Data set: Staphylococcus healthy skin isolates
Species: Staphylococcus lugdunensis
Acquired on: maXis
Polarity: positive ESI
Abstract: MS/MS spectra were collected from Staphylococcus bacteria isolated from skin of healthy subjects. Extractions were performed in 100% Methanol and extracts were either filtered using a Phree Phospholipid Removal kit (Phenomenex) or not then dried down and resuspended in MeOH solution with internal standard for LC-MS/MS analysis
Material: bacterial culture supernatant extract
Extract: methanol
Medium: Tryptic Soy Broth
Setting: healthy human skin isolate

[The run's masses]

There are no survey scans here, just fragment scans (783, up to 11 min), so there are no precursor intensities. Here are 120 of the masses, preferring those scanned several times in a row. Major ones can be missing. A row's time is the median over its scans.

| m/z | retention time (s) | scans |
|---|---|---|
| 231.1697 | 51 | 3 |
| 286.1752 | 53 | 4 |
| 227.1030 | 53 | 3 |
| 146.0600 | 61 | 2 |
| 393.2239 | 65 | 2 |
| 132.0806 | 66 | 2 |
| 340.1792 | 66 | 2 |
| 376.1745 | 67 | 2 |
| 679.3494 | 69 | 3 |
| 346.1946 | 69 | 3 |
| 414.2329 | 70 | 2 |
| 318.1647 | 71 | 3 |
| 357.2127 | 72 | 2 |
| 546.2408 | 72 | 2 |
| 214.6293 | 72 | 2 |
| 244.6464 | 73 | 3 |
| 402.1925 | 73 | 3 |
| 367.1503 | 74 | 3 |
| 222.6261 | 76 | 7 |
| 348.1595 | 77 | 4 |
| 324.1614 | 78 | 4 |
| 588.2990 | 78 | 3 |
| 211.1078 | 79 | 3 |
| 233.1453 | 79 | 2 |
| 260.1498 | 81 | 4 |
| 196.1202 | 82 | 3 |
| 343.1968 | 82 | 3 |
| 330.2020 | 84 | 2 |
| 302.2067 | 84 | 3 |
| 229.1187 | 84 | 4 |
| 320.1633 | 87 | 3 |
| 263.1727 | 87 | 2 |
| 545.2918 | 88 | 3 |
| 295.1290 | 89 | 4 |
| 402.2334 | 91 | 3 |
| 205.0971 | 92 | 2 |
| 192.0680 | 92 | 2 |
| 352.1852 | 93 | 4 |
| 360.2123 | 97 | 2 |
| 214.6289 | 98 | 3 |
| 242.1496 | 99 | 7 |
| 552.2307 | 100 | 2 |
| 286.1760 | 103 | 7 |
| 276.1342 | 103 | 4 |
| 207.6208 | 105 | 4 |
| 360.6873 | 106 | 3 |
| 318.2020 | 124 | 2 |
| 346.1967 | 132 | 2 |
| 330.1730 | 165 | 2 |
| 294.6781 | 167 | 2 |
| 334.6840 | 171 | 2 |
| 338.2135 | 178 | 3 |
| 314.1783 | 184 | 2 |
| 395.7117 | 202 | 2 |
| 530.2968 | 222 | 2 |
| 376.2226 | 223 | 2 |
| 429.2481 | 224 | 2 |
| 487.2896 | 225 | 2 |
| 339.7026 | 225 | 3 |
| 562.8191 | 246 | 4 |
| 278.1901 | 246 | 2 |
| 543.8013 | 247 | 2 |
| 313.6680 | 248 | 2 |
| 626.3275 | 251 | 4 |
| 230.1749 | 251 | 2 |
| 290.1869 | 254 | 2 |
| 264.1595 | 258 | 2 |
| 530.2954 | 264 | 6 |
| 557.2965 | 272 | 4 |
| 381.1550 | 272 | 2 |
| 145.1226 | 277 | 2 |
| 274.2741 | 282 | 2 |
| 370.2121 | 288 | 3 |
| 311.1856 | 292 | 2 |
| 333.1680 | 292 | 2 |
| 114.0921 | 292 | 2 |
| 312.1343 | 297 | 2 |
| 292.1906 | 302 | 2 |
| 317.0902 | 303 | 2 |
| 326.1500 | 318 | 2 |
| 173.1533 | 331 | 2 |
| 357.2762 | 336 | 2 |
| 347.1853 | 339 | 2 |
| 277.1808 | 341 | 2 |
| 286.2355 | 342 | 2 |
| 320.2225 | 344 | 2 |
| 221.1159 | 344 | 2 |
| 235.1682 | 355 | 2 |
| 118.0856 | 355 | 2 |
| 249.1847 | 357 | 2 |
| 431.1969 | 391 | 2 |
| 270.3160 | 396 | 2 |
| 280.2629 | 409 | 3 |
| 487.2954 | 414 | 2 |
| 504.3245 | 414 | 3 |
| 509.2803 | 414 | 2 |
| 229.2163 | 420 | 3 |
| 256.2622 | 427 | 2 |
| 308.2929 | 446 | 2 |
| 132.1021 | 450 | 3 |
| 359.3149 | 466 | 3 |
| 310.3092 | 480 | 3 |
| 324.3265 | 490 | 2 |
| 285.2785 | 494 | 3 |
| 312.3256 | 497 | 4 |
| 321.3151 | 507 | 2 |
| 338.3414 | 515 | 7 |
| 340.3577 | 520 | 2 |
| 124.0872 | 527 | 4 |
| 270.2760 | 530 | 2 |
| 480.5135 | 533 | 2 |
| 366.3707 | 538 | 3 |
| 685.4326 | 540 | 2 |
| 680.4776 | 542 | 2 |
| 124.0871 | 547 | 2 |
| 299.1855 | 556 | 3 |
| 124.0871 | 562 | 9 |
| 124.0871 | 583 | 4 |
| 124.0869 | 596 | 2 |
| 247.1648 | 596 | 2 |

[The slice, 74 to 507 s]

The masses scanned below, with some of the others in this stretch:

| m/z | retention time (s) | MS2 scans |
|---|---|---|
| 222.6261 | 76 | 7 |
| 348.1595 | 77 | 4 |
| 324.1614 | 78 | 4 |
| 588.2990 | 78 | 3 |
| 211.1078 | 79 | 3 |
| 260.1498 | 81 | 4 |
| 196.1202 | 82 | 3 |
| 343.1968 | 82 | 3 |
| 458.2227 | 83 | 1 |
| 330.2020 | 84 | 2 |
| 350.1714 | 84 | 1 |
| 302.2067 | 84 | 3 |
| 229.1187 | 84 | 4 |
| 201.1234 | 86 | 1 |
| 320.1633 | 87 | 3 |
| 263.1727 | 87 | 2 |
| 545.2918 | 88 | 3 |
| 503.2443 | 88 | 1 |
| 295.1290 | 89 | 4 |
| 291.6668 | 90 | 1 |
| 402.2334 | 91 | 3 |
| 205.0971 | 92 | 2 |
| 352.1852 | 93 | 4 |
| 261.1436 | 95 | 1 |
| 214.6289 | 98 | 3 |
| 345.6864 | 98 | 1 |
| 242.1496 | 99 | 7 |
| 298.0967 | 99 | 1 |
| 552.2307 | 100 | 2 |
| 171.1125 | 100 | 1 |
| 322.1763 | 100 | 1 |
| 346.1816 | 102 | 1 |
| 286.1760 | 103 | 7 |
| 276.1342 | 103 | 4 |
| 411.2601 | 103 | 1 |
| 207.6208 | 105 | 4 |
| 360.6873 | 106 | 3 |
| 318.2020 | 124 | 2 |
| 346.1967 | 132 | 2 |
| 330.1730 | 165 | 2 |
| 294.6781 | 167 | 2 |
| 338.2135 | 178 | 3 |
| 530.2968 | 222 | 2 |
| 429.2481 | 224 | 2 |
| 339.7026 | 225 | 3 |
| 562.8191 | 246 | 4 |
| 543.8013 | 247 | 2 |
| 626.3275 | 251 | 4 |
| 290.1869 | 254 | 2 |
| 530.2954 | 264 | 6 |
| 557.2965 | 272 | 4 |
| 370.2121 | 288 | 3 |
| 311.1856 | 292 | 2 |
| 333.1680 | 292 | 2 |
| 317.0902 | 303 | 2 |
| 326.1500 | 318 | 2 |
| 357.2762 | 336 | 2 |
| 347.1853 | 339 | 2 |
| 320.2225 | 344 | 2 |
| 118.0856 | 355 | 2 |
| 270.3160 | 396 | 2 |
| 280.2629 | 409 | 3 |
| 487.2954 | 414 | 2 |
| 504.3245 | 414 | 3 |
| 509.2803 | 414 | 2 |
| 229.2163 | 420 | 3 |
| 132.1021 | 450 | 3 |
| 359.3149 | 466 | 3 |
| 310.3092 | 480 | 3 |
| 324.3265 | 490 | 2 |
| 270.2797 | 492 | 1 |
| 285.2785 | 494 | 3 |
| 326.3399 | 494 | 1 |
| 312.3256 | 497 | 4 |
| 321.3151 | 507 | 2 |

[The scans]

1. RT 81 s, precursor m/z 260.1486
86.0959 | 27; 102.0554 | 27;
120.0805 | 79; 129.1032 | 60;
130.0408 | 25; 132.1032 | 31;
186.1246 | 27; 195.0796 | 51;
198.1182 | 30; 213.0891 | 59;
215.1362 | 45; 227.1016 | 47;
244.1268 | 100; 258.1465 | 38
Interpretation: Ion formula probably C12H22NO5+. A better scan would help confirm this. Some main peaks are unassigned, so the spectrum may be mixed.

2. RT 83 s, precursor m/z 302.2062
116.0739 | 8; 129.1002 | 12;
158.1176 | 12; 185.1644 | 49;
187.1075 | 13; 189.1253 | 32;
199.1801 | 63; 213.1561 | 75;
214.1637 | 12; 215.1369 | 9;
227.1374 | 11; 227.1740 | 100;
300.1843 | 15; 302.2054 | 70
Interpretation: Mass differences fit C2H5NO2 to 227.1740. No confident formula. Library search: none.

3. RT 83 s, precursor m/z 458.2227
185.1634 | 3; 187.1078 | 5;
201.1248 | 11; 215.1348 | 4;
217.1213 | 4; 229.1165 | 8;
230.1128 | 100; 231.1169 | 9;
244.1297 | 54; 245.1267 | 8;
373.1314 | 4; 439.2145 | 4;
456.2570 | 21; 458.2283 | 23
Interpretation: Likely formula C19H31N5O8 ([M+H]+, ion C19H32N5O8+). A better scan would help confirm this.
Possible structures for C19H31N5O8 [M+H]+ (probability): CC(C)C(NC(=O)C(N)CCC(=O)O)C(=O)N1CCCC1C(=O)NC(CC(N)=O)C(=O)O (in silico), p=0.11 | other, p=0.89
Peak assignments: 458.2283 C19H32N5O8+ precursor | 244.1297 C10H18N3O4+ | 230.1128 C9H16N3O4+ | 187.1078 C8H15N2O3+

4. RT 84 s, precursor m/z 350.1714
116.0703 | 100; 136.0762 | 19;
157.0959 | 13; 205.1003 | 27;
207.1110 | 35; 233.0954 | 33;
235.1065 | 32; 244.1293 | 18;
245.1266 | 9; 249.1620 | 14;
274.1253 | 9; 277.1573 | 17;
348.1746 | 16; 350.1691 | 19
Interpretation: Likely formula C17H23N3O5 ([M+H]+, ion C17H24N3O5+). A better scan would help confirm this.
Possible structures for C17H23N3O5 [M+H]+ (probability): Tyr-Ala-Pro, CC(NC(=O)C(N)Cc1ccc(O)cc1)C(=O)N1CCCC1C(=O)O, p=0.17 | Ala-Tyr-Pro, CC(N)C(=O)NC(Cc1ccc(O)cc1)C(=O)N1CCCC1C(=O)O, p=0.03 | other, p=0.80
Peak assignments: 350.1691 C17H24N3O5+ precursor | 277.1573 C15H21N2O3+ loss of C2H3NO2 | 249.1620 C14H21N2O2+ loss of C3H3NO3 | 245.1266 C14H17N2O2+ loss of C3H7NO3 | 244.1293 C10H18N3O4+ loss of C7H6O | 235.1065 C12H15N2O3+ loss of C5H9NO2 | 207.1110 C11H15N2O2+ loss of C6H9NO3 | 205.1003 C16H13+ | 157.0959 C7H13N2O2+ loss of C10H11NO3 | 136.0762 C8H10NO+ | 116.0703 C5H10NO2+

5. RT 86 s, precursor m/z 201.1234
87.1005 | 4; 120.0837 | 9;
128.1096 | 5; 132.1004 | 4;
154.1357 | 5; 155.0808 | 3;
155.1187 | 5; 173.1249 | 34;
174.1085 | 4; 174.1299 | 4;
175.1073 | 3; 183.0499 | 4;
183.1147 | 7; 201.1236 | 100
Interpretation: Ion formula C9H17N2O3+; adduct and structure open. A better scan would help confirm this.

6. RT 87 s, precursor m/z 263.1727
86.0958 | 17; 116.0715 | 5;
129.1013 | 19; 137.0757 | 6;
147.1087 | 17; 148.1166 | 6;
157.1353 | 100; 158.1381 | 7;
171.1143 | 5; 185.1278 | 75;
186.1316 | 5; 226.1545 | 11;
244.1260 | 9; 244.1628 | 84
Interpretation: Mass differences fit C6H6 to 185.1278. Small ions: 116.0715 C5H10NO2+, 86.0958 C5H12N+. Commonly read as 86.0958 (leucine or isoleucine immonium), though other structures fit. No confident formula. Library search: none.

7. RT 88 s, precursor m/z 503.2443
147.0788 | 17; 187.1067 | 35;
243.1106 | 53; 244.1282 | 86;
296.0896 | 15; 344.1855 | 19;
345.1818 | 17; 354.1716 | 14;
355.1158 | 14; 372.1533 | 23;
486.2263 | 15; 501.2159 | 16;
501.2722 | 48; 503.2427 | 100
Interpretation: No confident formula. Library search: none.

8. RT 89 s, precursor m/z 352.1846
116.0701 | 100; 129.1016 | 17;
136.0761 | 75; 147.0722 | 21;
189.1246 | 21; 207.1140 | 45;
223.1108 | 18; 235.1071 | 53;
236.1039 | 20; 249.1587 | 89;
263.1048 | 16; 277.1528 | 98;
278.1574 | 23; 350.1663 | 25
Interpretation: Likely formula C17H25N3O5 ([M+H]+, ion C17H26N3O5+). A better scan would help confirm this.
Possible structures for C17H25N3O5 [M+H]+ (probability): Tyr-Leu-Gly, CC(C)CC(NC(=O)C(N)Cc1ccc(O)cc1)C(=O)NCC(=O)O, p=0.13 | Tyr-Ile-Gly, CCC(C)C(NC(=O)C(N)Cc1ccc(O)cc1)C(=O)NCC(=O)O, p=0.05 | other, p=0.82
Peak assignments: 277.1528 C15H21N2O3+ loss of C2H5NO2 | 249.1587 C14H21N2O2+ loss of C3H5NO3 | 235.1071 C12H15N2O3+ loss of C5H11NO2 | 223.1108 C16H15O+ | 207.1140 C11H15N2O2+ loss of C6H11NO3 | 189.1246 C8H17N2O3+ loss of C9H9NO2 | 136.0761 C8H10NO+ | 129.1016 C6H13N2O+ | 116.0701 C5H10NO2+

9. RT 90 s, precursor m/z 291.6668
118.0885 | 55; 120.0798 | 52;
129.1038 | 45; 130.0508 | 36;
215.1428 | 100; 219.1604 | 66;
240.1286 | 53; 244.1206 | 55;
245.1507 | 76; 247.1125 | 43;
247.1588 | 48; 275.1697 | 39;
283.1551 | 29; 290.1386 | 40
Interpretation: No confident formula. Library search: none.

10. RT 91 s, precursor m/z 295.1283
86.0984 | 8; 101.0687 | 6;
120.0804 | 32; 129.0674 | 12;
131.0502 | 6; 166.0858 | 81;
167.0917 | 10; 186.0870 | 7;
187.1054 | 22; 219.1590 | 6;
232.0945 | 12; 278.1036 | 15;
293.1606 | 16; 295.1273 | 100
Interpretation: [M+H]+ of C14H18N2O5; best candidate, uncertain: Glutamylphenylalanine, NC(CCC(=O)NC(Cc1ccccc1)C(=O)O)C(=O)O. Class: Carboxylic acids and derivatives.
Possible structures for C14H18N2O5 [M+H]+ (probability): Glutamylphenylalanine, NC(CCC(=O)NC(Cc1ccccc1)C(=O)O)C(=O)O, p=0.58 | other, p=0.42
Peak assignments: 295.1273 C14H19N2O5+ precursor | 278.1036 C14H16NO5+ loss of NH3 | 232.0945 C13H14NO3+ loss of CH5NO2 | 187.1054 C8H15N2O3+ loss of C6H4O2 | 166.0858 C9H12NO2+ loss of C5H7NO3 | 131.0502 C9H7O+ loss of C5H12N2O4 | 129.0674 C5H9N2O2+ loss of C9H10O3 | 120.0804 C8H10N+ loss of C6H9NO5

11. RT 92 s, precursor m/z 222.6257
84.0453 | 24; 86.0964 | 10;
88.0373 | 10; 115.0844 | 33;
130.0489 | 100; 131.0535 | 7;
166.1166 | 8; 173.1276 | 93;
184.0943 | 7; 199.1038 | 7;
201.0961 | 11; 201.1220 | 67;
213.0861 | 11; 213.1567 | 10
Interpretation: No confident formula. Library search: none.

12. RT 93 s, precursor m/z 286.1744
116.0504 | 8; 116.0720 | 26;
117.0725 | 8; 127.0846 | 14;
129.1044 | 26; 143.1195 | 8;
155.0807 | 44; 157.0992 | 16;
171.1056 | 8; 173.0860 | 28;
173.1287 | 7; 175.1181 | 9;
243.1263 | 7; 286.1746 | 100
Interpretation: Likely formula C13H23N3O4 ([M+H]+, ion C13H24N3O4+). A better scan would help confirm this.
Possible structures for C13H23N3O4 [M+H]+ (probability): Ala-Val-Pro, CC(N)C(=O)NC(C(=O)N1CCCC1C(=O)O)C(C)C, p=0.10 | Gly-Leu-Pro, CC(C)CC(NC(=O)CN)C(=O)N1CCCC1C(=O)O, p=0.08 | CC(C)CC(N)C(=O)NCC(=O)N1CCCC1C(=O)O, p=0.08 | Ile-Gly-Pro, CCC(C)C(N)C(=O)NCC(=O)N1CCCC1C(=O)O, p=0.06 | Val-Ala-Pro, CC(NC(=O)C(N)C(C)C)C(=O)N1CCCC1C(=O)O, p=0.06 | other, p=0.62
Peak assignments: 286.1746 C13H24N3O4+ precursor | 173.1287 C8H17N2O2+ loss of C5H7NO2 | 157.0992 C12H13+ | 155.0807 C7H11N2O2+ loss of C6H13NO2 | 143.1195 C7H15N2O+ loss of C6H9NO3 | 127.0846 C6H11N2O+ loss of C7H13NO3 | 116.0720 C5H10NO2+ loss of C8H14N2O2 | 116.0504 C8H6N+

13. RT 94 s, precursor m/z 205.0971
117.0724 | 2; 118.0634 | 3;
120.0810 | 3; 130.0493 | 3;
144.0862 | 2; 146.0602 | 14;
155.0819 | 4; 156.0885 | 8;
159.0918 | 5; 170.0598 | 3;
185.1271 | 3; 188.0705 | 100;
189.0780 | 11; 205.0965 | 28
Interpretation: Likely Tryptophan, NC(Cc1c[nH]c2ccccc12)C(=O)O (C11H12N2O2, [M+H]+).
Possible structures for C11H12N2O2 [M+H]+ (probability): Tryptophan, NC(Cc1c[nH]c2ccccc12)C(=O)O, p=0.75 | other, p=0.25
Peak assignments: 205.0965 C11H13N2O2+ precursor | 188.0705 C11H10NO2+ loss of NH3 | 159.0918 C10H11N2+ tryptophan immonium | 155.0819 C7H11N2O2+ loss of C4H2 | 146.0602 C9H8NO+ loss of C2H5NO

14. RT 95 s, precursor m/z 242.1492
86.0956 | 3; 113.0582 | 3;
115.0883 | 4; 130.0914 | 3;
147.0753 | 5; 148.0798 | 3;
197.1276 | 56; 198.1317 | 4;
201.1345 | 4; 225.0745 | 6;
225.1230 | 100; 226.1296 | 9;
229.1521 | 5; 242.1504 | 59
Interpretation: [M+H]+ of C11H19N3O3; a weak lead is CC(C)CC1NC(=O)C(CCC(N)=O)NC1=O or something close to it.
Peak assignments: 242.1504 C11H20N3O3+ precursor | 225.1230 C11H17N2O3+ loss of NH3 | 197.1276 C10H17N2O2+ loss of CH3NO | 147.0753 C5H11N2O3+ loss of C6H9N

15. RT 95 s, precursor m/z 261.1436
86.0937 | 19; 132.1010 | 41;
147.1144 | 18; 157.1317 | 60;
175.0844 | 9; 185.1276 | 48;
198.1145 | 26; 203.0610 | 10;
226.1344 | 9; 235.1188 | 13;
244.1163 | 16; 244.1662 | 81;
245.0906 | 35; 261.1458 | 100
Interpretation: Likely formula C11H20N2O5 ([M+H]+, ion C11H21N2O5+). A better scan would help confirm this.
Peak assignments: 261.1458 C11H21N2O5+ precursor | 244.1163 C11H18NO5+ loss of NH3 | 198.1145 C10H16NO3+ loss of CH5NO2 | 185.1276 C9H17N2O2+ loss of C2H4O3 | 157.1317 C8H17N2O+ loss of C3H4O4 | 147.1144 C6H15N2O2+ loss of C5H6O3 | 132.1010 C6H14NO2+ loss of C5H7NO3

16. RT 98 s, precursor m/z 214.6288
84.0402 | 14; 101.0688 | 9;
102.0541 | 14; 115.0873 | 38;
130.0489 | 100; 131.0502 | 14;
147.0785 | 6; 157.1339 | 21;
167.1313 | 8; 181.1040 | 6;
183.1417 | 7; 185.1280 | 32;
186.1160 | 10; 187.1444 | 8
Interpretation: No confident formula. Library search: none.

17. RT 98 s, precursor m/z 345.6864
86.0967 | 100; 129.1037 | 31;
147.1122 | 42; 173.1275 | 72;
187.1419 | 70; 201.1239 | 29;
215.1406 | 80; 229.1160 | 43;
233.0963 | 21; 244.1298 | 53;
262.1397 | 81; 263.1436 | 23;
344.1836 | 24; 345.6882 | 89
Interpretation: Small ions: 129.1037 C6H13N2O+, 86.0967 C5H12N+. Commonly read as 86.0967 (leucine or isoleucine immonium), though other structures fit. No confident formula. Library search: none.

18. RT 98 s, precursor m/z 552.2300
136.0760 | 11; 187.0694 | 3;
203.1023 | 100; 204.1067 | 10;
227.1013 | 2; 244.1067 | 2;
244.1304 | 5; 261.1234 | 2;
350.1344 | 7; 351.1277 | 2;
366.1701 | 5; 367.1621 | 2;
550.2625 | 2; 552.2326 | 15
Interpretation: [M+H]+ of C24H33N5O10; a weak lead is CC(NC(=O)C(N)CC(=O)O)C(=O)NC(Cc1ccc(O)cc1)C(=O)N1CCCC1C(=O)NC(CO)C(=O)O or something close to it.
Peak assignments: 552.2326 C24H34N5O10+ precursor | 366.1701 C22H24NO4+ loss of C2H10N4O6 | 203.1023 C8H15N2O4+ | 136.0760 C8H10NO+

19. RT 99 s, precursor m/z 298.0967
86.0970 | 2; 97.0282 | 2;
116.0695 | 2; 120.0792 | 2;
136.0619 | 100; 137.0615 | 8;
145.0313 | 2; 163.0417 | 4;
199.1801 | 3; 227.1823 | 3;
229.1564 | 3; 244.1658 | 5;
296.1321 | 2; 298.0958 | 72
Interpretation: [M+H]+ of C11H15N5O3S; a weak lead is 5'-methylthioadenosine, CSCC1OC(n2cnc3c(N)ncnc32)C(O)C1O or something close to it.
Peak assignments: 298.0958 C11H16N5O3S+ precursor | 163.0417 C6H11O3S+ loss of C5H5N5 | 136.0619 C5H6N5+ loss of C6H10O3S

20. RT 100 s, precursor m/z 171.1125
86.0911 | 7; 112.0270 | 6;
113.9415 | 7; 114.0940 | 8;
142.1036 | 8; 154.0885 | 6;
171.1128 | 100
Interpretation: Ion formula C8H15N2O2+; adduct and structure open. A better scan would help confirm this.

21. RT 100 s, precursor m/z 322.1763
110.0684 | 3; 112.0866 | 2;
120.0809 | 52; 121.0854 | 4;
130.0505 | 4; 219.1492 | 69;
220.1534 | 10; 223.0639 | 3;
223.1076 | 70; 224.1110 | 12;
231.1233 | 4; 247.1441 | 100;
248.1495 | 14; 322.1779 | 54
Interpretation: Likely Val-Phe-Gly, CC(C)C(N)C(=O)NC(Cc1ccccc1)C(=O)NCC(=O)O or a close isomer (C16H23N3O4, [M+H]+). Class: Polypeptides.
Peak assignments: 322.1779 C16H24N3O4+ precursor | 247.1441 C14H19N2O2+ loss of C2H5NO2 | 223.1076 C11H15N2O3+ loss of C5H9NO | 219.1492 C13H19N2O+ loss of C3H5NO3 | 120.0809 C8H10N+

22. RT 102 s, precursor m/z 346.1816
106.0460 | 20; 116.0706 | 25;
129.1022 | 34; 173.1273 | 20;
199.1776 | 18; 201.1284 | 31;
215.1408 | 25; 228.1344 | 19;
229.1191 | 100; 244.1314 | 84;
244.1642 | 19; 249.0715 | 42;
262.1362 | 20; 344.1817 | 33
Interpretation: Small ions: 116.0706 C5H10NO2+. No confident formula. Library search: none.

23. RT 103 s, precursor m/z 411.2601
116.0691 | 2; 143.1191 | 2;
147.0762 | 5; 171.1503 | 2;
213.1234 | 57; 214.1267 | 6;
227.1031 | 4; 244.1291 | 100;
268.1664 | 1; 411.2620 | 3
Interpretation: Likely CC(C)C(N)C(=O)NC(C(=O)N1CCCC1C(=O)N1CCCC1C(=O)O)C(C)C or a close isomer (C20H34N4O5, [M+H]+). Class: Polypeptides.
Peak assignments: 411.2620 C20H35N4O5+ precursor | 244.1291 C10H18N3O4+ loss of C10H17NO | 213.1234 C10H17N2O3+ loss of C10H18N2O2 | 147.0762 C5H11N2O3+

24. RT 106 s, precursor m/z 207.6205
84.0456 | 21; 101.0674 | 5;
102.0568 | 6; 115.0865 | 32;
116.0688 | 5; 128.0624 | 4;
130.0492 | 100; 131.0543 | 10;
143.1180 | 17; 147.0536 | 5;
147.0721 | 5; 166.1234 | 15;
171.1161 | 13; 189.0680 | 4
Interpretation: No confident formula. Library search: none.

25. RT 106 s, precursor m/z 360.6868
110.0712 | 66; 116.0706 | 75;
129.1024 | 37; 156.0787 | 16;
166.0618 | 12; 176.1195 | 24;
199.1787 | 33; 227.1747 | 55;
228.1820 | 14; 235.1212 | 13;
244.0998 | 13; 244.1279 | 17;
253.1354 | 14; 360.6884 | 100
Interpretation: Small ions: 116.0706 C5H10NO2+. No confident formula. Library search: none.

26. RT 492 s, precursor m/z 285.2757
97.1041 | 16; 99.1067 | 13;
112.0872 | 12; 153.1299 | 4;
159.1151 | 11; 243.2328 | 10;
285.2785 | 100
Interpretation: Ion formula probably C18H37O2+. A better scan would help confirm this.

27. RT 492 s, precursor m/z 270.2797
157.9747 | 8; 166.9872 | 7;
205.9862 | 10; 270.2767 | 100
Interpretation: Ion formula C17H36NO+; adduct and structure open. A better scan would help confirm this.

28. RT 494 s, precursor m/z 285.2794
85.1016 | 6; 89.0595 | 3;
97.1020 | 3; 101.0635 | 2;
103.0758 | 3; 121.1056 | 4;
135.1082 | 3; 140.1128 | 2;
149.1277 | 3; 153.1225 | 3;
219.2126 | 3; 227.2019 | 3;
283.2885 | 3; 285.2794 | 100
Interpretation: Ion formula probably C18H37O2+.

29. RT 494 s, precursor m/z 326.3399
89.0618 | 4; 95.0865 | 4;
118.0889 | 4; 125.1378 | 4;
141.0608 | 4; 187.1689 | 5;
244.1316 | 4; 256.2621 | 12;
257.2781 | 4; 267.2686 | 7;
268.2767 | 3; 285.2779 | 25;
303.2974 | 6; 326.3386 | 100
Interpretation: Ion formula probably C21H44NO+. A better scan would help confirm this.

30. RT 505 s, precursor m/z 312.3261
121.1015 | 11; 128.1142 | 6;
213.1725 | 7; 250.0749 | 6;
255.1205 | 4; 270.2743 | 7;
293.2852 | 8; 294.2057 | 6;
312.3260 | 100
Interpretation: Ion formula probably C20H42NO+. A better scan would help confirm this.

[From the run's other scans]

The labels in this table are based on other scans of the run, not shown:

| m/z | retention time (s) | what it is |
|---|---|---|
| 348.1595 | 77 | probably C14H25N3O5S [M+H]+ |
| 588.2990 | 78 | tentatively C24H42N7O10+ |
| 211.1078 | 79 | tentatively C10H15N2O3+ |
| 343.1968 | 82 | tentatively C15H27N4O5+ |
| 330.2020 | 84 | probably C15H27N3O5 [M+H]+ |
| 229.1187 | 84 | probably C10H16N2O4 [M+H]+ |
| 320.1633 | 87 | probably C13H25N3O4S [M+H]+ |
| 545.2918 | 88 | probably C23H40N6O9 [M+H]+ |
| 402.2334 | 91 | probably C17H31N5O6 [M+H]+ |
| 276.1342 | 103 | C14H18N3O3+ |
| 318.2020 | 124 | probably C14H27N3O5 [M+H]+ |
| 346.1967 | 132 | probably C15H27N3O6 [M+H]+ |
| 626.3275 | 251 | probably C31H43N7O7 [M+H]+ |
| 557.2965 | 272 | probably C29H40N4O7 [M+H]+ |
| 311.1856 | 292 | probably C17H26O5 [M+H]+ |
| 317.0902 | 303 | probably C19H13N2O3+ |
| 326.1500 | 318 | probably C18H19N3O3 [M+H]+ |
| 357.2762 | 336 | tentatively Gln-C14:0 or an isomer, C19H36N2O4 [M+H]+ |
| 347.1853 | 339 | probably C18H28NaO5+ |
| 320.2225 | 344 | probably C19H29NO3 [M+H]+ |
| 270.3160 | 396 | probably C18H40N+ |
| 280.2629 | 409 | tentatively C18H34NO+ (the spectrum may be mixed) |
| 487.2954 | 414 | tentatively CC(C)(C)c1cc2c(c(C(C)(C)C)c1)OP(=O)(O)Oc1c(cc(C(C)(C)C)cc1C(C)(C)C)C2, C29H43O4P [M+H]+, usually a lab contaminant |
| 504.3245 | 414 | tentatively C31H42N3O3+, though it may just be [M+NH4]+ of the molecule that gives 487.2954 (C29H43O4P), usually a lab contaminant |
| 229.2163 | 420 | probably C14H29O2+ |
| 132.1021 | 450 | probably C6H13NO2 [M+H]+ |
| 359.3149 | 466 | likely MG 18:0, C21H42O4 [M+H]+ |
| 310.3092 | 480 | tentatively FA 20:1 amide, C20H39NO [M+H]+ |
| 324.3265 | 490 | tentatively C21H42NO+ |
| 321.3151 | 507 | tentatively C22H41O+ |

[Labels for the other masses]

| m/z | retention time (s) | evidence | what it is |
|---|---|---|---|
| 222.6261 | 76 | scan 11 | unassigned |
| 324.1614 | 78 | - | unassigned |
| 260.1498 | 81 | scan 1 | tentatively C12H22NO5+ (the spectrum may be mixed) |
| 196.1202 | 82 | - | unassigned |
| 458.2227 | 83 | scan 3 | probably C19H31N5O8 [M+H]+ |
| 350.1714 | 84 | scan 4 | probably C17H23N3O5 [M+H]+ |
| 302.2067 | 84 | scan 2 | unassigned |
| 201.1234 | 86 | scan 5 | probably C9H17N2O3+ |
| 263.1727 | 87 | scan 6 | unassigned |
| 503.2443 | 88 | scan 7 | unassigned |
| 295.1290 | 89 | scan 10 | tentatively Glutamylphenylalanine, C14H18N2O5 [M+H]+ |
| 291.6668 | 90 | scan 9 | unassigned |
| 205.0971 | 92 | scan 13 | likely Tryptophan, C11H12N2O2 [M+H]+ |
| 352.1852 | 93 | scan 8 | probably C17H25N3O5 [M+H]+ |
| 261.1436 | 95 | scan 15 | probably C11H20N2O5 [M+H]+ |
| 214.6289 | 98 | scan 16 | unassigned |
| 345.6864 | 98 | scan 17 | unassigned |
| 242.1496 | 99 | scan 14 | tentatively CC(C)CC1NC(=O)C(CCC(N)=O)NC1=O or an isomer, C11H19N3O3 [M+H]+ |
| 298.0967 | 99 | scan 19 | tentatively 5'-methylthioadenosine or an isomer, C11H15N5O3S [M+H]+ |
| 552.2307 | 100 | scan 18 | tentatively CC(NC(=O)C(N)CC(=O)O)C(=O)NC(Cc1ccc(O)cc1)C(=O)N1CCCC1C(=O)NC(CO)C(=O)O or an isomer, C24H33N5O10 [M+H]+ |
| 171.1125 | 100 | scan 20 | probably C8H15N2O2+ |
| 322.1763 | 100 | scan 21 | likely Val-Phe-Gly or an isomer, C16H23N3O4 [M+H]+ |
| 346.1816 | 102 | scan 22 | unassigned |
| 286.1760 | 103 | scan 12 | probably C13H23N3O4 [M+H]+ |
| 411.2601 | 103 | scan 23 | likely CC(C)C(N)C(=O)NC(C(=O)N1CCCC1C(=O)N1CCCC1C(=O)O)C(C)C or an isomer, C20H34N4O5 [M+H]+ |
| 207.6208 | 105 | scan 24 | unassigned |
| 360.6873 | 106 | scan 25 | unassigned |
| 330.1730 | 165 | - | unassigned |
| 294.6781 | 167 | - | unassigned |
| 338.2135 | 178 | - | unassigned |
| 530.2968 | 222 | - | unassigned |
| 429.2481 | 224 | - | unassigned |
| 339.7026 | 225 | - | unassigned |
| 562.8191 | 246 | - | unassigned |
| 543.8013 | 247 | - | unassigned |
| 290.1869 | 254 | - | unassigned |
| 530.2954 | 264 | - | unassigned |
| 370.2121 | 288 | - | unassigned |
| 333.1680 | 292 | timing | probably [M+Na]+ of the molecule that gives 311.1856 (C17H26O5) |
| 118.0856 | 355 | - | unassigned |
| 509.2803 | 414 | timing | probably [M+Na]+ of the molecule that gives 487.2954 (C29H43O4P), usually a lab contaminant |
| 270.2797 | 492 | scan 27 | probably C17H36NO+ |
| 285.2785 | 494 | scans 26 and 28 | tentatively C18H37O2+ |
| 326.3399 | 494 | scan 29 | tentatively C21H44NO+ |
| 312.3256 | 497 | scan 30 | tentatively C20H42NO+ |

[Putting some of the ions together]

- At 292 s, 2 masses probably come from one molecule, C17H26O5: 311.1856 [M+H]+ and 333.1680 [M+Na]+.
- At 414 s, 2 masses probably come from one molecule, tentatively CC(C)(C)c1cc2c(c(C(C)(C)C)c1)OP(=O)(O)Oc1c(cc(C(C)(C)C)cc1C(C)(C)C)C2 (C29H43O4P), usually a lab contaminant: 487.2954 [M+H]+ and 509.2803 [M+Na]+.